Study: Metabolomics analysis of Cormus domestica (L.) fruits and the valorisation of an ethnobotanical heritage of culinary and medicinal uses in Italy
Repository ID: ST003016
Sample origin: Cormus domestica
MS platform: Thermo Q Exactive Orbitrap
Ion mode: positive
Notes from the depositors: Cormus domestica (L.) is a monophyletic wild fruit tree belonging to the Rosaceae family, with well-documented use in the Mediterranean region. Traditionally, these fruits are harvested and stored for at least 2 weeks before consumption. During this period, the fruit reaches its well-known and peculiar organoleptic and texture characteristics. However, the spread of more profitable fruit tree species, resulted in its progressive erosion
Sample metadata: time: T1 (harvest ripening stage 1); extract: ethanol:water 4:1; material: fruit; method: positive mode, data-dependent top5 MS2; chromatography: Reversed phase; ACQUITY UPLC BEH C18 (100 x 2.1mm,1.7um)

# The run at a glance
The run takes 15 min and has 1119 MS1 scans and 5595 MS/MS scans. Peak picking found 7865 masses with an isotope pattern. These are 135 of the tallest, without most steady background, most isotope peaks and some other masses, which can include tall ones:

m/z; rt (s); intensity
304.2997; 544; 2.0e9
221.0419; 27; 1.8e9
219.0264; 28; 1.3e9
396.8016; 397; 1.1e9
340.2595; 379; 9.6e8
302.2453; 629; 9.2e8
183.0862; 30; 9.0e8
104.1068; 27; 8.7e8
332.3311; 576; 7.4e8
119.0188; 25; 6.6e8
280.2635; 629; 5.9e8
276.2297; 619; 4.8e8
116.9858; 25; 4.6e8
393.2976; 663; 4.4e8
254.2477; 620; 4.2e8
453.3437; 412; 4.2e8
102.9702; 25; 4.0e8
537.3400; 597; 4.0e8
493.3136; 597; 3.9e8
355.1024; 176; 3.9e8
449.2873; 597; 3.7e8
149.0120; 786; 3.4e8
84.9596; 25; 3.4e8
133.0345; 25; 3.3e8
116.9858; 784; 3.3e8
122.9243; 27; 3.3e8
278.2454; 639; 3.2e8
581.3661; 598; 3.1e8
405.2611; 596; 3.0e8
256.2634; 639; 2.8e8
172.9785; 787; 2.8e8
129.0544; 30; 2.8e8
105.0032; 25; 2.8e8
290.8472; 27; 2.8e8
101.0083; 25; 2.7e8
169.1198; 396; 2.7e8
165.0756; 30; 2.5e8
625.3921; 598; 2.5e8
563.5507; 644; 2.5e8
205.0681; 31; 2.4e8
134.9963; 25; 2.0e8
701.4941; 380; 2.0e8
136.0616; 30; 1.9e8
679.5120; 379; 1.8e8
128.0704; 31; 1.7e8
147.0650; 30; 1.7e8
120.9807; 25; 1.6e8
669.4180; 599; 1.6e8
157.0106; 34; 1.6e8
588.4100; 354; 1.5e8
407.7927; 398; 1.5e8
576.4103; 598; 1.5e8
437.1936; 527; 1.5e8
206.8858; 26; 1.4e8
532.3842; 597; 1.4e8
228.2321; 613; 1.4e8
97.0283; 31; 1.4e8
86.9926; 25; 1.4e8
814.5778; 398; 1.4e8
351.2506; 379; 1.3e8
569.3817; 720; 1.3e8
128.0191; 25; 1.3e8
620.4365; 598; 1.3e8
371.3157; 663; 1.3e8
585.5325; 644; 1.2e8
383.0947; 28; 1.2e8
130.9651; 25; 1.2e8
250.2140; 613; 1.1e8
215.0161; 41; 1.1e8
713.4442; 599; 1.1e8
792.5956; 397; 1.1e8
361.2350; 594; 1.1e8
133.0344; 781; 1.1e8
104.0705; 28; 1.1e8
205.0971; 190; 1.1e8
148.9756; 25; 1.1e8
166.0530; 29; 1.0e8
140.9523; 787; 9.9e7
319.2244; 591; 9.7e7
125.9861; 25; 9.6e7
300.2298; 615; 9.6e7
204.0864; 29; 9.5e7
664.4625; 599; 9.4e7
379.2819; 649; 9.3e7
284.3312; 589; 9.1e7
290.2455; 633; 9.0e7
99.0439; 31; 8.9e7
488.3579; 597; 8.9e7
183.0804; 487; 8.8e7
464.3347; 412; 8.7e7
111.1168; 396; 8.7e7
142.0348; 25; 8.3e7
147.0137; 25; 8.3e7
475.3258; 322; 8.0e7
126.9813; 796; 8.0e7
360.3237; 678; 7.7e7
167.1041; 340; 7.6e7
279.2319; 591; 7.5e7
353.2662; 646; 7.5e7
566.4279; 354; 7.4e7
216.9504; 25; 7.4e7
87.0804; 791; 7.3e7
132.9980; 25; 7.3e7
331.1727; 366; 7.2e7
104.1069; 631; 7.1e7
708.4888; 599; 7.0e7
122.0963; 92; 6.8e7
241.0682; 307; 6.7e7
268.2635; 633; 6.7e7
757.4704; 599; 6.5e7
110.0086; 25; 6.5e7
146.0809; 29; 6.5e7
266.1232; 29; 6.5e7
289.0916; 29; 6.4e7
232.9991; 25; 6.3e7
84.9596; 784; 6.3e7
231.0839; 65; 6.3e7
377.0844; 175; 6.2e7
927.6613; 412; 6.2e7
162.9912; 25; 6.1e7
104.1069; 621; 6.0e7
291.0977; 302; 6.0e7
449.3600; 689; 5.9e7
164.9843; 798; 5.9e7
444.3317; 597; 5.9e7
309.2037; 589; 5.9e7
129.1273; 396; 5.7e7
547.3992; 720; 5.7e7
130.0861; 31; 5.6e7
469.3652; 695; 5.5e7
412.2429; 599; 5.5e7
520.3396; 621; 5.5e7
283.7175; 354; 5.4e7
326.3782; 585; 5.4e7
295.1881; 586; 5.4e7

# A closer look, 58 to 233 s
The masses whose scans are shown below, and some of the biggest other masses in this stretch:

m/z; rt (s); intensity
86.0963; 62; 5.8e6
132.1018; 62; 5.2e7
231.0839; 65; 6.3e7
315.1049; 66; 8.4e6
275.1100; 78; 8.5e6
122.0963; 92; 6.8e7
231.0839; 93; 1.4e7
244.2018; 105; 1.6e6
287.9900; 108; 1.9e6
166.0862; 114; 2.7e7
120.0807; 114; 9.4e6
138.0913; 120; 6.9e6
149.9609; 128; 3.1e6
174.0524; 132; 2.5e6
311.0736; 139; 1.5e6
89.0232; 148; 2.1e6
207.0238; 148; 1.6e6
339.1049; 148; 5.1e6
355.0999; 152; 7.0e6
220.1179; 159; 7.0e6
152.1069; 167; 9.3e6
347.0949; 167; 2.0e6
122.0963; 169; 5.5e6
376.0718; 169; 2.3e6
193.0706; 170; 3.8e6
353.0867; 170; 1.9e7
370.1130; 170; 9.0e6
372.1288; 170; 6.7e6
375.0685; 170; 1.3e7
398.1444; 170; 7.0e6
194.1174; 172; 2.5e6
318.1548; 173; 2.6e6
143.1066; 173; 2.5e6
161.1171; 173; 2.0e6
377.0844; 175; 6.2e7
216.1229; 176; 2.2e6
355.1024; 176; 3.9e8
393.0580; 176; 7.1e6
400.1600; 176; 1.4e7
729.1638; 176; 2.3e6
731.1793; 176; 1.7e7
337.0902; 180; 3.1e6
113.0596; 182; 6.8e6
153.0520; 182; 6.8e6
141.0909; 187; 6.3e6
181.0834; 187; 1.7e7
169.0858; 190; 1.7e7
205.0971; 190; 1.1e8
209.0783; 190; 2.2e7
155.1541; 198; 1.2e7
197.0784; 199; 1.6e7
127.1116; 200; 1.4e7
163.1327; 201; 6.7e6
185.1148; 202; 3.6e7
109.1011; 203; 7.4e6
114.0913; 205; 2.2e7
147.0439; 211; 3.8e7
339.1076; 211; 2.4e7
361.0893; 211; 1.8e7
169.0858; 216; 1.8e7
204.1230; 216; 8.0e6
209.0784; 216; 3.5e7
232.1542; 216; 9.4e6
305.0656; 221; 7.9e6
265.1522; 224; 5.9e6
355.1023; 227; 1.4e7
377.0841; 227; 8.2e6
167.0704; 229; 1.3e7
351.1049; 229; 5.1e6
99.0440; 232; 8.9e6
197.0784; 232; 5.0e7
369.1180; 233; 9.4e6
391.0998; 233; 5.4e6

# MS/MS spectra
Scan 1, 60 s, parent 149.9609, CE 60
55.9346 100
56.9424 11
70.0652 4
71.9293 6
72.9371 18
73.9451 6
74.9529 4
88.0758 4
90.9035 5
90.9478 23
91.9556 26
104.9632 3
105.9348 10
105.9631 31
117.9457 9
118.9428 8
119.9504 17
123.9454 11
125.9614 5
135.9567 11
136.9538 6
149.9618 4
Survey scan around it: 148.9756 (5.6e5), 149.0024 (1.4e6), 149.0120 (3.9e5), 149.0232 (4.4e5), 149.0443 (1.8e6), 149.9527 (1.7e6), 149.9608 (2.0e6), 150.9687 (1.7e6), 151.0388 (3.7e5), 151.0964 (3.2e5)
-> Likely inorganic or metal-containing ion. (p = 0.80) The spectrum may be mixed.

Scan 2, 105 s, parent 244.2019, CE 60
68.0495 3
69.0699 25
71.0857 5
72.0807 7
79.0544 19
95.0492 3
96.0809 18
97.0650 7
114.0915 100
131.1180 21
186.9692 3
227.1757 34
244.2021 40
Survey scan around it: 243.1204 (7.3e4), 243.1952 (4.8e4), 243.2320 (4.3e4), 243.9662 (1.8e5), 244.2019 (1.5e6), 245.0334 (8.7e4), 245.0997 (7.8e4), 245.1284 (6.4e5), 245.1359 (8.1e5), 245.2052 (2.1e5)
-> The ion is C12H26N3O2+. (p = 1.00).
Fragment ions: 69.0699: C5H9+ (loss of C7H17N3O2); 71.0857: C5H11+ (loss of C7H15N3O2); 72.0807: C4H10N+ (loss of C8H16N2O2); 79.0544: C6H7+; 96.0809: C6H10N+ (loss of C6H16N2O2); 97.0650: C6H9O+ (loss of C6H17N3O); 114.0915: C6H12NO+ (loss of C6H14N2O); 131.1180: C6H15N2O+ (loss of C6H11NO); 227.1757: C12H23N2O2+ (loss of NH3); 244.2021: C12H26N3O2+ (precursor)

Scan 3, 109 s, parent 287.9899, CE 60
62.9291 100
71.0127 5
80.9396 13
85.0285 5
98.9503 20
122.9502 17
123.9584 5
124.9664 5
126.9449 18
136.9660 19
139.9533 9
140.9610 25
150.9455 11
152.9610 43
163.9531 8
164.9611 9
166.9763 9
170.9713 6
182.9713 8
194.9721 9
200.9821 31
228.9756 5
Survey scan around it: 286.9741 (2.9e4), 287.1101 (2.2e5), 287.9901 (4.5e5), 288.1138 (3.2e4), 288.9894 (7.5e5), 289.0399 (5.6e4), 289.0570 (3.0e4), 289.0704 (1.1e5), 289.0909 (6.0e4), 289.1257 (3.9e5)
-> Likely inorganic or metal-containing ion. (p = 0.65)

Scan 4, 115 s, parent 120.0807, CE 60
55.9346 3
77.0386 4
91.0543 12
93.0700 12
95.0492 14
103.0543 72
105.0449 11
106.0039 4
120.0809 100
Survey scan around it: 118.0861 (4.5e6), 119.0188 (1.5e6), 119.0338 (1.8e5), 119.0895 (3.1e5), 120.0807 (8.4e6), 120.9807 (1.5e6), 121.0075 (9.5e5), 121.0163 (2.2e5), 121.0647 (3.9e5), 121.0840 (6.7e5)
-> The ion is C8H10N+. May be an in-source fragment. (p = 1.00).
Fragment ions: 77.0386: C6H5+ (loss of C2H5N); 91.0543: C7H7+ (loss of CH3N); 93.0700: C7H9+ (loss of HCN); 103.0543: C8H7+ (loss of NH3); 120.0809: C8H10N+ (precursor)

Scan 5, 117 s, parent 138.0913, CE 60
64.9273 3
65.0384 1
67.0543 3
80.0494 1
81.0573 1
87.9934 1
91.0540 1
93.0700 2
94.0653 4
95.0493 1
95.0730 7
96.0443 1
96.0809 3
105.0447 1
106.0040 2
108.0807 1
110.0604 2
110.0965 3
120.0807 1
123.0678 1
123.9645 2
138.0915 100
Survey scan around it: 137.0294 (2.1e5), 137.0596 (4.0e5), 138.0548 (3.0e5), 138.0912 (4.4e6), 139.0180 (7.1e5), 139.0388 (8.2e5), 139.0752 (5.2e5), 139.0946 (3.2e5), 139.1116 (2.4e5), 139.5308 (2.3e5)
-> Ion C8H12NO+, likely [M+H]+ of C8H11NO; structure open. (p = 0.72).
Fragment ions: 65.0384: C5H5+ (loss of C3H7NO); 67.0543: C5H7+ (loss of C3H5NO); 80.0494: C5H6N+ (loss of C3H6O); 91.0540: C7H7+ (loss of CH5NO); 93.0700: C7H9+ (loss of CH3NO); 94.0653: C6H8N+ (loss of C2H4O); 95.0493: C6H7O+ (loss of C2H5N); 96.0443: C5H6NO+ (loss of C3H6); 96.0809: C6H10N+ (loss of C2H2O); 108.0807: C7H10N+ (loss of CH2O); 110.0604: C6H8NO+ (loss of C2H4); 110.0965: C7H12N+ (loss of CO); 120.0807: C8H10N+ (loss of H2O); 123.0678: C7H9NO+•; 138.0915: C8H12NO+ (precursor)

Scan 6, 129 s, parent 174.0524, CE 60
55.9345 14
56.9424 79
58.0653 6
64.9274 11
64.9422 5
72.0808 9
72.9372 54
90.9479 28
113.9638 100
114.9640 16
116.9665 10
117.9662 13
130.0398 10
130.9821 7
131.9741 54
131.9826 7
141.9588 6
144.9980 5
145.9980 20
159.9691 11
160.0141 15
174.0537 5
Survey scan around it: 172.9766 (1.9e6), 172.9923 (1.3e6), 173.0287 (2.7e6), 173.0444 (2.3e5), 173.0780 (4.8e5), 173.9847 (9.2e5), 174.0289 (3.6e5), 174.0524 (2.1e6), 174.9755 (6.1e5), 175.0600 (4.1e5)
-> Small ions: 130.0398 C7H4N3+. The spectrum may be mixed.

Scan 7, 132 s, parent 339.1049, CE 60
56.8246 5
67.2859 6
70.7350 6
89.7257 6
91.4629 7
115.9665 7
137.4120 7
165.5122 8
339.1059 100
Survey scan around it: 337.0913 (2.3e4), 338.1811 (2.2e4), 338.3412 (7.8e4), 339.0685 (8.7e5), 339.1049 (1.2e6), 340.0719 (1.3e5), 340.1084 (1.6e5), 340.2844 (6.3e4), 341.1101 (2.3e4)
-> Ion formula probably C14H20NaO8+. A better scan would help confirm this.

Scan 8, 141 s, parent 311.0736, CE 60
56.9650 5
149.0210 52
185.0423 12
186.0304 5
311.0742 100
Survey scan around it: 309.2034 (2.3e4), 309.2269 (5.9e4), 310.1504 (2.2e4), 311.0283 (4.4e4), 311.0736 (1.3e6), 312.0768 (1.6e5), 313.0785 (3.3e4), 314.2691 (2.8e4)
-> Ion C12H16NaO8+, likely [M+Na]+ of C12H16O8; structure open. (p = 1.00). Class: Organooxygen compounds.
Ranked candidates for C12H16O8 [M+Na]+: Cc1occc(=O)c1OC1OC(CO)C(O)C(O)C1O 11%; something else 89%
Fragment ions: 149.0210: C6H6NaO3+ (loss of C6H10O5); 185.0423: C6H10NaO5+ (loss of C6H6O3); 311.0742: C12H16NaO8+ (precursor)

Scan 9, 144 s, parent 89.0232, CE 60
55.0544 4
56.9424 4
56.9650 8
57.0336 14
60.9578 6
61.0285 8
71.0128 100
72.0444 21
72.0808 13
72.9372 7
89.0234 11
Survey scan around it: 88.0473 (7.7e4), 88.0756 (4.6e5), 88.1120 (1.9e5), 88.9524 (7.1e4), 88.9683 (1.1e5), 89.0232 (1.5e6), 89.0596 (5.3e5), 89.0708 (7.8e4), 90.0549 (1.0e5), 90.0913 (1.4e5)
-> Ion C3H5O3+, likely [M+H]+ of C3H4O3; structure open. (p = 0.98).
Ranked candidates for C3H4O3 [M+H]+: Pyruvic acid, CC(=O)C(=O)O 15%; 3-Oxopropanoic acid, O=CCC(=O)O 15%; Glucic acid, O=CC(O)C=O 5%; something else 65%
Fragment ions: 61.0285: C2H5O2+ (loss of CO); 71.0128: C3H3O2+ (loss of H2O); 89.0234: C3H5O3+ (precursor)

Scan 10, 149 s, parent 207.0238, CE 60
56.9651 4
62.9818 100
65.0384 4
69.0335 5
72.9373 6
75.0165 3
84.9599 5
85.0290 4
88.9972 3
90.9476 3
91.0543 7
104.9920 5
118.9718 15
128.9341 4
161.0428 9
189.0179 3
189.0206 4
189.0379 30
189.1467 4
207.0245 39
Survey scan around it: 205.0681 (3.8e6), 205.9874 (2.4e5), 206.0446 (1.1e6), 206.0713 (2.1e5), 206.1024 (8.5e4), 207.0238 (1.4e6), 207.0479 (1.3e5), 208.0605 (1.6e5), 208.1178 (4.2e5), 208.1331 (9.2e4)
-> Likely inorganic or metal-containing ion. (p = 0.80)

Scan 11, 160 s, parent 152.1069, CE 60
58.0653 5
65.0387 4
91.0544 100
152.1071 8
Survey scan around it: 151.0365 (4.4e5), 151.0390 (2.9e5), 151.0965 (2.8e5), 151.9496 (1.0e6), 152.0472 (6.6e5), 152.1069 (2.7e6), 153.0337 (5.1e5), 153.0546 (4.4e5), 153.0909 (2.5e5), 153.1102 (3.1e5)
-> The ion is C9H14NO+. (p = 0.99).
Fragment ions: 58.0653: C3H8N+ (loss of C6H6O); 91.0544: C7H7+ (loss of C2H7NO); 152.1071: C9H14NO+ (precursor)

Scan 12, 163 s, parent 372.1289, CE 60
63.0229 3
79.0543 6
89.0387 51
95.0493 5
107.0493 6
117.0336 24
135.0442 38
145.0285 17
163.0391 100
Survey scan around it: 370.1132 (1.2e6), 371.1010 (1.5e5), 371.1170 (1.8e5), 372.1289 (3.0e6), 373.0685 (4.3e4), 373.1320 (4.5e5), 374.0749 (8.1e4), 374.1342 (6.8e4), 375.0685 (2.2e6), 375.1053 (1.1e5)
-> Ion C16H22NO9+, likely [M+NH4]+ of C16H18O9; structure open. (p = 0.95).
Ranked candidates for C16H18O9 [M+NH4]+: Chlorogenic Acid, O=C(C=Cc1ccc(O)c(O)c1)OC1CC(O)(C(=O)O)CC(O)C1O 10%; something else 90%
Fragment ions: 79.0543: C6H7+; 89.0387: C7H5+; 95.0493: C6H7O+; 107.0493: C7H7O+; 117.0336: C8H5O+; 135.0442: C8H7O2+; 145.0285: C9H5O2+; 163.0391: C9H7O3+

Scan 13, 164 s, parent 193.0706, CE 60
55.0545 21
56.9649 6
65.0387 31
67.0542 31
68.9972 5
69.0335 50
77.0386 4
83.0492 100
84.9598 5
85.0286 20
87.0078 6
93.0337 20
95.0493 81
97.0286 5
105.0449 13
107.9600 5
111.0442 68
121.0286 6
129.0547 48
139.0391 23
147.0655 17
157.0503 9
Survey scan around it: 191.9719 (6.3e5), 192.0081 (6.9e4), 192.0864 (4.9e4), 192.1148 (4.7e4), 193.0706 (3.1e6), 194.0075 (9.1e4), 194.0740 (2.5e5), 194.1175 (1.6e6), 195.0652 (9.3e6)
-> Putatively Quinic acid (C7H12O6, [M+H]+): O=C(O)C1(O)CC(O)C(O)C(O)C1.
Fragment ions: 55.0545: C4H7+ (loss of C3H6O6); 65.0387: C5H5+; 67.0542: C5H7+ (loss of C2H6O6); 69.0335: C4H5O+ (loss of C3H8O5); 83.0492: C5H7O+ (loss of C2H6O5); 85.0286: C4H5O2+ (loss of C3H8O4); 87.0078: C3H3O3+ (loss of C4H10O3); 93.0337: C6H5O+; 95.0493: C6H7O+; 97.0286: C5H5O2+; 111.0442: C6H7O2+; 121.0286: C7H5O2+; 129.0547: C6H9O3+ (loss of CH2O2 + H2O); 139.0391: C7H7O3+ (loss of 3 H2O); 147.0655: C6H11O4+ (loss of CH2O2)

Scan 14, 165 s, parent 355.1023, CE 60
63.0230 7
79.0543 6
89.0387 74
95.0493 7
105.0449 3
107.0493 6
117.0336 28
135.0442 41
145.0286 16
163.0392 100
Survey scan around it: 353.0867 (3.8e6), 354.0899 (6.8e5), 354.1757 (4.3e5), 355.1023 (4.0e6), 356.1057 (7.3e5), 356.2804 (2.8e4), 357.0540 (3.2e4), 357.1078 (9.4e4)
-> Putatively Chlorogenic Acid (C16H18O9, [M+H]+): O=C(C=Cc1ccc(O)c(O)c1)OC1CC(O)(C(=O)O)CC(O)C1O The spectrum does not separate it from Cryptochlorogenic acid (O=C(C=Cc1ccc(O)c(O)c1)OC1C(O)CC(O)(C(=O)O)CC1O).
Fragment ions: 63.0230: C5H3+; 79.0543: C6H7+; 89.0387: C7H5+; 95.0493: C6H7O+; 107.0493: C7H7O+; 117.0336: C8H5O+; 135.0442: C8H7O2+; 145.0286: C9H5O2+; 163.0392: C9H7O3+ (loss of C7H12O6)

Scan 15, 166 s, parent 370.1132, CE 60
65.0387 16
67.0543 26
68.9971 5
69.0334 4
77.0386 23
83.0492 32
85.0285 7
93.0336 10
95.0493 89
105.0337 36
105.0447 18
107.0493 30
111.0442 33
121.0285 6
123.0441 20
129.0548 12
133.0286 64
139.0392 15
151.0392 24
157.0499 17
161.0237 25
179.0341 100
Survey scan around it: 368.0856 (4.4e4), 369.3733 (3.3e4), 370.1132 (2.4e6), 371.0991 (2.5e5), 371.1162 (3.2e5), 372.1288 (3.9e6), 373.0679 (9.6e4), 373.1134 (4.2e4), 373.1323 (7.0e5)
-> The ion is C16H20NO9+. (p = 0.99).
Fragment ions: 65.0387: C5H5+; 67.0543: C5H7+; 68.9971: C3HO2+; 77.0386: C6H5+; 83.0492: C5H7O+; 85.0285: C4H5O2+; 93.0336: C6H5O+; 95.0493: C6H7O+; 105.0337: C7H5O+; 107.0493: C7H7O+; 111.0442: C6H7O2+; 121.0285: C7H5O2+; 123.0441: C7H7O2+; 129.0548: C6H9O3+; 133.0286: C8H5O2+; 139.0392: C7H7O3+; 151.0392: C8H7O3+; 157.0499: C7H9O4+; 161.0237: C9H5O3+; 179.0341: C9H7O4+ (loss of C7H13NO5)

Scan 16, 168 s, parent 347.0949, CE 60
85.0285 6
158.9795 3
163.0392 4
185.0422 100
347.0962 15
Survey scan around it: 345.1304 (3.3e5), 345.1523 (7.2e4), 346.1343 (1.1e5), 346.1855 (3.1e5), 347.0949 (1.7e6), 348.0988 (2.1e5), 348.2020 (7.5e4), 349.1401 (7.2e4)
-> Ion formula probably C12H20NaO10+. (p = 0.88).
Fragment ions: 85.0285: C4H5O2+; 185.0422: C6H10NaO5+ (loss of C6H10O5); 347.0962: C12H20NaO10+ (precursor)

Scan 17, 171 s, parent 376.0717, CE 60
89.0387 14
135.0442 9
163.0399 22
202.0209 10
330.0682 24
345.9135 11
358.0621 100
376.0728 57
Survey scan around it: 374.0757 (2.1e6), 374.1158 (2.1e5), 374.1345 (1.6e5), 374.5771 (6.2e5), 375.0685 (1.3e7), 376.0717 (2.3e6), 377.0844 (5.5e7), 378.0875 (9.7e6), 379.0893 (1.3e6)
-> The ion is C16H16NaO9+. What was isolated is the M+1 isotope of that ion.

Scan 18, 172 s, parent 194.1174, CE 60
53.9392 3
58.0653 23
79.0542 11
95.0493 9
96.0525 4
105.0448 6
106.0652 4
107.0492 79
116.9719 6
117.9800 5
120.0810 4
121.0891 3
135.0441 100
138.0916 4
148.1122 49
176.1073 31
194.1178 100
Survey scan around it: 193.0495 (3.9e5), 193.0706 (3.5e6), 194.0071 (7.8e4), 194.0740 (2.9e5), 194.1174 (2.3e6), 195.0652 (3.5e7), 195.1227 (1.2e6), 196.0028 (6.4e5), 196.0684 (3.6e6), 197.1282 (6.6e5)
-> C11H15NO2, [M+H]+: CCCNC(C(=O)O)c1ccccc1 or an isomer (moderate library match). The isomer Butyl 4-aminobenzoate (CCCCOC(=O)c1ccc(N)cc1) fits about as well.
Fragment ions: 58.0653: C3H8N+ (loss of C8H8O2); 79.0542: C6H7+ (loss of C5H9NO2); 95.0493: C6H7O+ (loss of C5H9NO); 106.0652: C7H8N+ (loss of C4H8O2); 107.0492: C7H7O+ (loss of C4H9NO); 135.0441: C8H7O2+ (loss of C3H9N); 148.1122: C10H14N+ (loss of CH2O2); 194.1178: C11H16NO2+ (precursor)

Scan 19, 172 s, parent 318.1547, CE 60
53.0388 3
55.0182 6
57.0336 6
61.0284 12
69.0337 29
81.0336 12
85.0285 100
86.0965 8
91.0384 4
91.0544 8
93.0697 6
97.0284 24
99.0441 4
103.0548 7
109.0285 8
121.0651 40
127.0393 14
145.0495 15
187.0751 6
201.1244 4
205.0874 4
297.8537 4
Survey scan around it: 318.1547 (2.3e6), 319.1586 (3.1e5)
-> The ion is C14H24NO7+. (p = 1.00).
Fragment ions: 55.0182: C3H3O+; 57.0336: C3H5O+; 61.0284: C2H5O2+; 69.0337: C4H5O+; 81.0336: C5H5O+; 85.0285: C4H5O2+; 91.0544: C7H7+; 93.0697: C7H9+; 97.0284: C5H5O2+; 103.0548: C8H7+; 109.0285: C6H5O2+; 121.0651: C8H9O+ (loss of C6H15NO6); 127.0393: C6H7O3+ (loss of C8H17NO4); 145.0495: C6H9O4+ (loss of C8H15NO3); 187.0751: C12H11O2+

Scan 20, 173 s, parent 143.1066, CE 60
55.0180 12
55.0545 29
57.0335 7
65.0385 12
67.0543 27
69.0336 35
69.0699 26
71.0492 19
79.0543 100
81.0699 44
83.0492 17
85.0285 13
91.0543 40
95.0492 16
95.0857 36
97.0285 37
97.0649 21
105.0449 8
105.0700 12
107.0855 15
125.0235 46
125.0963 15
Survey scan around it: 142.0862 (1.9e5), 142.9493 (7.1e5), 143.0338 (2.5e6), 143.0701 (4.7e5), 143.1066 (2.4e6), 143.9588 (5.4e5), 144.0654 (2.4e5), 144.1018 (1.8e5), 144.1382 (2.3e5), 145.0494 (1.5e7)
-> Ion C8H15O2+, likely [M+H]+ of C8H14O2; structure open. (p = 0.94).
Fragment ions: 55.0180: C3H3O+ (loss of C5H12O); 55.0545: C4H7+ (loss of C4H8O2); 57.0335: C3H5O+ (loss of C5H10O); 65.0385: C5H5+; 67.0543: C5H7+ (loss of C3H8O2); 69.0336: C4H5O+ (loss of C4H10O); 69.0699: C5H9+ (loss of C3H6O2); 71.0492: C4H7O+ (loss of C4H8O); 79.0543: C6H7+; 81.0699: C6H9+ (loss of C2H6O2); 83.0492: C5H7O+ (loss of C3H8O); 85.0285: C4H5O2+ (loss of C4H10); 91.0543: C7H7+; 95.0492: C6H7O+; 95.0857: C7H11+ (loss of CH4O2); 97.0649: C6H9O+ (loss of C2H6O); 107.0855: C8H11+ (loss of 2 H2O); 125.0963: C8H13O+ (loss of H2O)

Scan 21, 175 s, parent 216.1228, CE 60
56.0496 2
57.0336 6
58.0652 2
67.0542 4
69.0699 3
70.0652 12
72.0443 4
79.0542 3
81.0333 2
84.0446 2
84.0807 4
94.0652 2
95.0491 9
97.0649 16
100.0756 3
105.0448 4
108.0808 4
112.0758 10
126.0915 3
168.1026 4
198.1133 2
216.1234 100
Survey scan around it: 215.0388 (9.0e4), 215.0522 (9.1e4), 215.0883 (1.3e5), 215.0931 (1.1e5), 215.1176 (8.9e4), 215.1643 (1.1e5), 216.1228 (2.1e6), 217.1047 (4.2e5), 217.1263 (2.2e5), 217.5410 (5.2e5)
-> Ion C10H18NO4+, likely [M+H]+ of C10H17NO4; structure open. (p = 0.71).
Fragment ions: 56.0496: C3H6N+ (loss of C7H12O4); 57.0336: C3H5O+ (loss of C7H13NO3); 58.0652: C3H8N+ (loss of C7H10O4); 67.0542: C5H7+ (loss of C5H11NO4); 69.0699: C5H9+ (loss of C5H9NO4); 70.0652: C4H8N+ (loss of C6H10O4); 72.0443: C3H6NO+ (loss of C7H12O3); 79.0542: C6H7+ (loss of C4H11NO4); 81.0333: C5H5O+ (loss of C5H13NO3); 84.0446: C4H6NO+ (loss of C6H12O3); 84.0807: C5H10N+ (loss of C5H8O4); 94.0652: C6H8N+ (loss of C4H10O4); 95.0491: C6H7O+ (loss of C4H11NO3); 97.0649: C6H9O+ (loss of C4H9NO3); 100.0756: C5H10NO+ (loss of C5H8O3); 108.0808: C7H10N+ (loss of C3H8O4); 112.0758: C6H10NO+ (loss of C4H8O3); 126.0915: C7H12NO+ (loss of C3H6O3); 168.1026: C9H14NO2+ (loss of CH4O2); 198.1133: C10H16NO3+ (loss of H2O); 216.1234: C10H18NO4+ (precursor)

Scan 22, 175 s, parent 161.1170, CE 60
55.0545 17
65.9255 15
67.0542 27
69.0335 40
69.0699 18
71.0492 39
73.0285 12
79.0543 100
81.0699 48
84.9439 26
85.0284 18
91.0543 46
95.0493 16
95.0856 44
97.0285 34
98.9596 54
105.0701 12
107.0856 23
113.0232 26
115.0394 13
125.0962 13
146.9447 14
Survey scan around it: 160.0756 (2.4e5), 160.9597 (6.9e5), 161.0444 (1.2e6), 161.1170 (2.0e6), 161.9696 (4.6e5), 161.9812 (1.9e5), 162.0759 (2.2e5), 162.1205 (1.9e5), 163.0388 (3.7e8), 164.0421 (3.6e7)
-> The ion is C8H17O3+. (p = 0.94).
Fragment ions: 55.0545: C4H7+ (loss of C4H10O3); 67.0542: C5H7+; 69.0335: C4H5O+; 69.0699: C5H9+ (loss of C3H8O3); 71.0492: C4H7O+ (loss of C4H10O2); 73.0285: C3H5O2+ (loss of C5H12O); 79.0543: C6H7+; 81.0699: C6H9+; 85.0284: C4H5O2+; 91.0543: C7H7+; 95.0493: C6H7O+; 95.0856: C7H11+; 107.0856: C8H11+ (loss of 3 H2O); 125.0962: C8H13O+ (loss of 2 H2O)

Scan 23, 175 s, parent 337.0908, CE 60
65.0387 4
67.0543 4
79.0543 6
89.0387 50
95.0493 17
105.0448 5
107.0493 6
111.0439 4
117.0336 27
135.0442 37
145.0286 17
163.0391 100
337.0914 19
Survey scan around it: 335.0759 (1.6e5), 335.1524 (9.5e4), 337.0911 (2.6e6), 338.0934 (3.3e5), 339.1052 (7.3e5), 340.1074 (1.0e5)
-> Ion C16H17O8+, likely [M+H]+ of C16H16O8; structure open. (p = 0.77). Class: Cinnamic acids and derivatives.
Ranked candidates for C16H16O8 [M+H]+: Dactylifric acid, O=C(C=Cc1ccc(O)c(O)c1)OC1C=C(C(=O)O)CC(O)C1O 14%; 3-Caffeoylquinic acid lactone, O=C(C=Cc1ccc(O)c(O)c1)OC1CC2(O)CC(OC2=O)C1O 9%; 4-o-caffeoylshikimic acid, O=C(C=Cc1ccc(O)c(O)c1)OC1C(O)C=C(C(=O)O)CC1O 7%; O=C(C=Cc1ccc(O)c(O)c1)OC12CC(O)C(O)C(C1)OC2=O 5%; something else 65%
Fragment ions: 65.0387: C5H5+; 67.0543: C5H7+; 79.0543: C6H7+; 89.0387: C7H5+; 95.0493: C6H7O+; 107.0493: C7H7O+; 117.0336: C8H5O+; 135.0442: C8H7O2+; 145.0286: C9H5O2+ (loss of C7H12O6); 163.0391: C9H7O3+ (loss of C7H10O5); 337.0914: C16H17O8+ (precursor)

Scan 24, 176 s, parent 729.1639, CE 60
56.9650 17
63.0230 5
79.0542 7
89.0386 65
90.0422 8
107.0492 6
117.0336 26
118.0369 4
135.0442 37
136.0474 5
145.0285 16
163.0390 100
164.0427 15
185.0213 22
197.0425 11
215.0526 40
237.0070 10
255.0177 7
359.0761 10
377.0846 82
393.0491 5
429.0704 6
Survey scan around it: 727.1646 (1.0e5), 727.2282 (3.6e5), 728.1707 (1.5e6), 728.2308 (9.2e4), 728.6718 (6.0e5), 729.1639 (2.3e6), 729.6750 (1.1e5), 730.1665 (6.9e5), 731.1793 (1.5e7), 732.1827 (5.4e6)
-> Ion C32H34NaO18+, likely [M+Na]+ of C32H34O18; structure open. (p = 0.96). Class: Organooxygen compounds.
Fragment ions: 63.0230: C5H3+; 79.0542: C6H7+; 89.0386: C7H5+; 107.0492: C7H7O+; 117.0336: C8H5O+; 135.0442: C8H7O2+; 145.0285: C9H5O2+; 163.0390: C9H7O3+; 185.0213: C9H6NaO3+; 197.0425: C7H10NaO5+; 215.0526: C7H12NaO6+; 359.0761: C18H15O8+; 377.0846: C16H18NaO9+

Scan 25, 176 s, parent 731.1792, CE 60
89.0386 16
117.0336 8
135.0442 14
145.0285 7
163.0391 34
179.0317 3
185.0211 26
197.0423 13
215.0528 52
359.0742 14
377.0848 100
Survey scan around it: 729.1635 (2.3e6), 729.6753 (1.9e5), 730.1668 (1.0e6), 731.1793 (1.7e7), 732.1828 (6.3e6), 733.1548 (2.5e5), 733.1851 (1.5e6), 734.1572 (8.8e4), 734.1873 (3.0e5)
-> Elutes with scan 14, and the two masses fit one molecule, C16H18O9, as [M+H]+ there and [2M+Na]+ here. The ion is then C32H36NaO18+.
Fragment ions: 89.0386: C7H5+; 117.0336: C8H5O+; 135.0442: C8H7O2+; 145.0285: C9H5O2+; 163.0391: C9H7O3+; 185.0211: C9H6NaO3+; 197.0423: C7H10NaO5+; 215.0528: C7H12NaO6+; 359.0742: C16H16NaO8+; 377.0848: C16H18NaO9+

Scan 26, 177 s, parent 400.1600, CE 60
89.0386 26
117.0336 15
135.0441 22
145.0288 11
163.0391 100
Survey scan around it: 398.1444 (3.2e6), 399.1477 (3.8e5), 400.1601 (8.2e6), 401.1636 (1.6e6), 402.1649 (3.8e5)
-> Ion C18H26NO9+, likely [M+NH4]+ of C18H22O9; structure open. (p = 0.88). Class: Cinnamic acids and derivatives.
Ranked candidates for C18H22O9 [M+NH4]+: Ethyl chlorogenate, CCOC(=O)C1(O)CC(O)C(O)C(OC(=O)C=Cc2ccc(O)c(O)c2)C1 17%; CC1(C)OCC(C(CC(O)C(=O)O)OC(=O)C=Cc2ccc(O)c(O)c2)O1 4%; CCOC(=O)OC1(OC(=O)C=Cc2ccc(O)c(O)c2)CCC(O)(O)CC1 4%; Ethyl 4-O-caffeoylquinate, CCOC(=O)C1(O)CC(O)C(OC(=O)C=Cc2ccc(O)c(O)c2)C(O)C1 3%; something else 72%
Fragment ions: 89.0386: C7H5+; 117.0336: C8H5O+; 135.0441: C8H7O2+; 145.0288: C9H5O2+; 163.0391: C9H7O3+

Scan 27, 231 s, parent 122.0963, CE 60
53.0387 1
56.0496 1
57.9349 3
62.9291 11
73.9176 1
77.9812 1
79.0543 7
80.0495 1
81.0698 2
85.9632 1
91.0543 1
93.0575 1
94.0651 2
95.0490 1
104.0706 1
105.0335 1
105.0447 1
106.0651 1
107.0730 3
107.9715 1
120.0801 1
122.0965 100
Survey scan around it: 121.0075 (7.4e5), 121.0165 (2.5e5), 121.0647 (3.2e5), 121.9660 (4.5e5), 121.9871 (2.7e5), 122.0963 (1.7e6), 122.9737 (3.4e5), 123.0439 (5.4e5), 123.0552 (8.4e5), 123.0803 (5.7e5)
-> Ion C8H12N+, likely [M+H]+ of C8H11N; structure open. (p = 0.80). Class: Pyridines and derivatives.
Ranked candidates for C8H11N [M+H]+: 2,4,6-Trimethylpyridine, Cc1cc(C)nc(C)c1 43%; 2,3,6-trimethylpyridine, Cc1ccc(C)c(C)n1 4%; something else 53%
Fragment ions: 53.0387: C4H5+ (loss of C4H7N); 56.0496: C3H6N+ (loss of C5H6); 79.0543: C6H7+ (loss of C2H5N); 80.0495: C5H6N+ (loss of C3H6); 81.0698: C6H9+ (loss of C2H3N); 91.0543: C7H7+ (loss of CH5N); 94.0651: C6H8N+ (loss of C2H4); 106.0651: C7H8N+ (loss of CH4); 107.0730: C7H9N+•; 122.0965: C8H12N+ (precursor)

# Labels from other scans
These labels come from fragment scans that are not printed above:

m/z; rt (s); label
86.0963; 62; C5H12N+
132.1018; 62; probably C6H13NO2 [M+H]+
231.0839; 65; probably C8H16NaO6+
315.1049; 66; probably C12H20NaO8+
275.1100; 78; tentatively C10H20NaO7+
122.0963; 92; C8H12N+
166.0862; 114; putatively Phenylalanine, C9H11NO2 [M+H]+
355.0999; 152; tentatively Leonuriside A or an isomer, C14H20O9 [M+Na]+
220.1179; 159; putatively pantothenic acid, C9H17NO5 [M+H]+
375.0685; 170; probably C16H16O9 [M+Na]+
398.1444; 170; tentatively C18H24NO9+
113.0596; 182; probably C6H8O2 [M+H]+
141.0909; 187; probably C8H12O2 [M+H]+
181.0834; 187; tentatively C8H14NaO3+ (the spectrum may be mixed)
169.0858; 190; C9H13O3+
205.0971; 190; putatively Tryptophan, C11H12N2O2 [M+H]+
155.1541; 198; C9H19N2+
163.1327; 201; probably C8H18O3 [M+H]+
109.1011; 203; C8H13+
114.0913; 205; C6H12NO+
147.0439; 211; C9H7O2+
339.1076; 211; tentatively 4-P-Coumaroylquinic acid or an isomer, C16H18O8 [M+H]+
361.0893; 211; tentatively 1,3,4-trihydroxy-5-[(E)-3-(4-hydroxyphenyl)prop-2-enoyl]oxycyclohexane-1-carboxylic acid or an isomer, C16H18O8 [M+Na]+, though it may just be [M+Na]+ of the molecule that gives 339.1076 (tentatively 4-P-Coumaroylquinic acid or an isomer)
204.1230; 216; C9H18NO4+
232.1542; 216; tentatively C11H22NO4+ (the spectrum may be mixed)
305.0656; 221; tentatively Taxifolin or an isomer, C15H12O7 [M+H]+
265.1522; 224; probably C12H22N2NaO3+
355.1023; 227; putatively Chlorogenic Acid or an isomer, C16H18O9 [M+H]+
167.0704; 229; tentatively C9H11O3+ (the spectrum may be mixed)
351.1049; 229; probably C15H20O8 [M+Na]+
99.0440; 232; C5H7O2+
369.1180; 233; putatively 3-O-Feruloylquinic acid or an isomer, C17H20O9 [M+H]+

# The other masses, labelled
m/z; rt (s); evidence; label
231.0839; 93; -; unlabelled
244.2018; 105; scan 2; C12H26N3O2+
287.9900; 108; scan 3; probably an inorganic or metal-containing ion
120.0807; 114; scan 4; C8H10N+
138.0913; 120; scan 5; probably C8H11NO [M+H]+
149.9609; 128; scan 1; probably an inorganic or metal-containing ion
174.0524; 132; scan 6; unlabelled
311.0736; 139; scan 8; probably C12H16O8 [M+Na]+
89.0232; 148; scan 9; probably C3H4O3 [M+H]+
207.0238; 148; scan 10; probably an inorganic or metal-containing ion
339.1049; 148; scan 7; tentatively C14H20NaO8+
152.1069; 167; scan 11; C9H14NO+
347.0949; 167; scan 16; tentatively C12H20NaO10+
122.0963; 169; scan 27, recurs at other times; probably C8H11N [M+H]+ (perhaps background, or a peak's tail)
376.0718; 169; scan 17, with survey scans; probably an isotope peak of 375.0685
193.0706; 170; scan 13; putatively Quinic acid, C7H12O6 [M+H]+
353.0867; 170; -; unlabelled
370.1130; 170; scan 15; C16H20NO9+
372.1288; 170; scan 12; probably C16H18O9 [M+NH4]+
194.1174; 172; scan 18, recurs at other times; tentatively CCCNC(C(=O)O)c1ccccc1 or an isomer, C11H15NO2 [M+H]+ (perhaps background, or a peak's tail)
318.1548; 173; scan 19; C14H24NO7+
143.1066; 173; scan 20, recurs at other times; probably C8H14O2 [M+H]+ (perhaps background, or a peak's tail)
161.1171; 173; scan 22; C8H17O3+
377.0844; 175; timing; probably [M+Na]+ of the molecule that gives 355.1024 (putatively Chlorogenic Acid or an isomer)
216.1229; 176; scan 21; probably C10H17NO4 [M+H]+
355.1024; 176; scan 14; putatively Chlorogenic Acid or an isomer, C16H18O9 [M+H]+
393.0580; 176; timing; probably [M+K]+ of the molecule that gives 355.1024 (putatively Chlorogenic Acid or an isomer)
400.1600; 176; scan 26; probably C18H22O9 [M+NH4]+
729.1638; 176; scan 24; probably C32H34O18 [M+Na]+
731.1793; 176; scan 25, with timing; probably [2M+Na]+ of the molecule that gives 355.1024 (putatively Chlorogenic Acid or an isomer)
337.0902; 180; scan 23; probably C16H16O8 [M+H]+
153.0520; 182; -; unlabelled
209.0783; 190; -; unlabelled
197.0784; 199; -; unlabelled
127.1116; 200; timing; probably [M+H-2H2O]+ of the molecule that gives 163.1327 (C8H18O3)
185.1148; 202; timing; probably [M+Na]+ of the molecule that gives 163.1327 (C8H18O3)
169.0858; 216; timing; probably [M+H-H2O]+ of the molecule that gives 204.1230 (C9H14O4)
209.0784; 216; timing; probably [M+Na]+ of the molecule that gives 204.1230 (C9H14O4)
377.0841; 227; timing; probably [M+Na]+ of the molecule that gives 355.1023 (putatively Chlorogenic Acid or an isomer)
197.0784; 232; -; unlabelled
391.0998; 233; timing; probably [M+Na]+ of the molecule that gives 369.1180 (putatively 3-O-Feruloylquinic acid or an isomer)

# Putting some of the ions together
- At 176 s, 4 masses probably come from one molecule, putatively Chlorogenic Acid or an isomer (C16H18O9): 355.1024 [M+H]+, 377.0844 [M+Na]+, 393.0580 [M+K]+ and 731.1793 [2M+Na]+.
- At 201 s, 3 masses probably come from one molecule, C8H18O3: 163.1327 [M+H]+, 185.1148 [M+Na]+ and 127.1116 [M+H-2H2O]+.
- At 216 s, 3 masses probably come from one molecule, C9H14O4: 204.1230 [M+NH4]+, 209.0784 [M+Na]+ and 169.0858 [M+H-H2O]+.
- At 227 s, 2 masses probably come from one molecule, putatively Chlorogenic Acid or an isomer (C16H18O9): 355.1023 [M+H]+ and 377.0841 [M+Na]+.
- At 233 s, 2 masses probably come from one molecule, putatively 3-O-Feruloylquinic acid or an isomer (C17H20O9): 369.1180 [M+H]+ and 391.0998 [M+Na]+.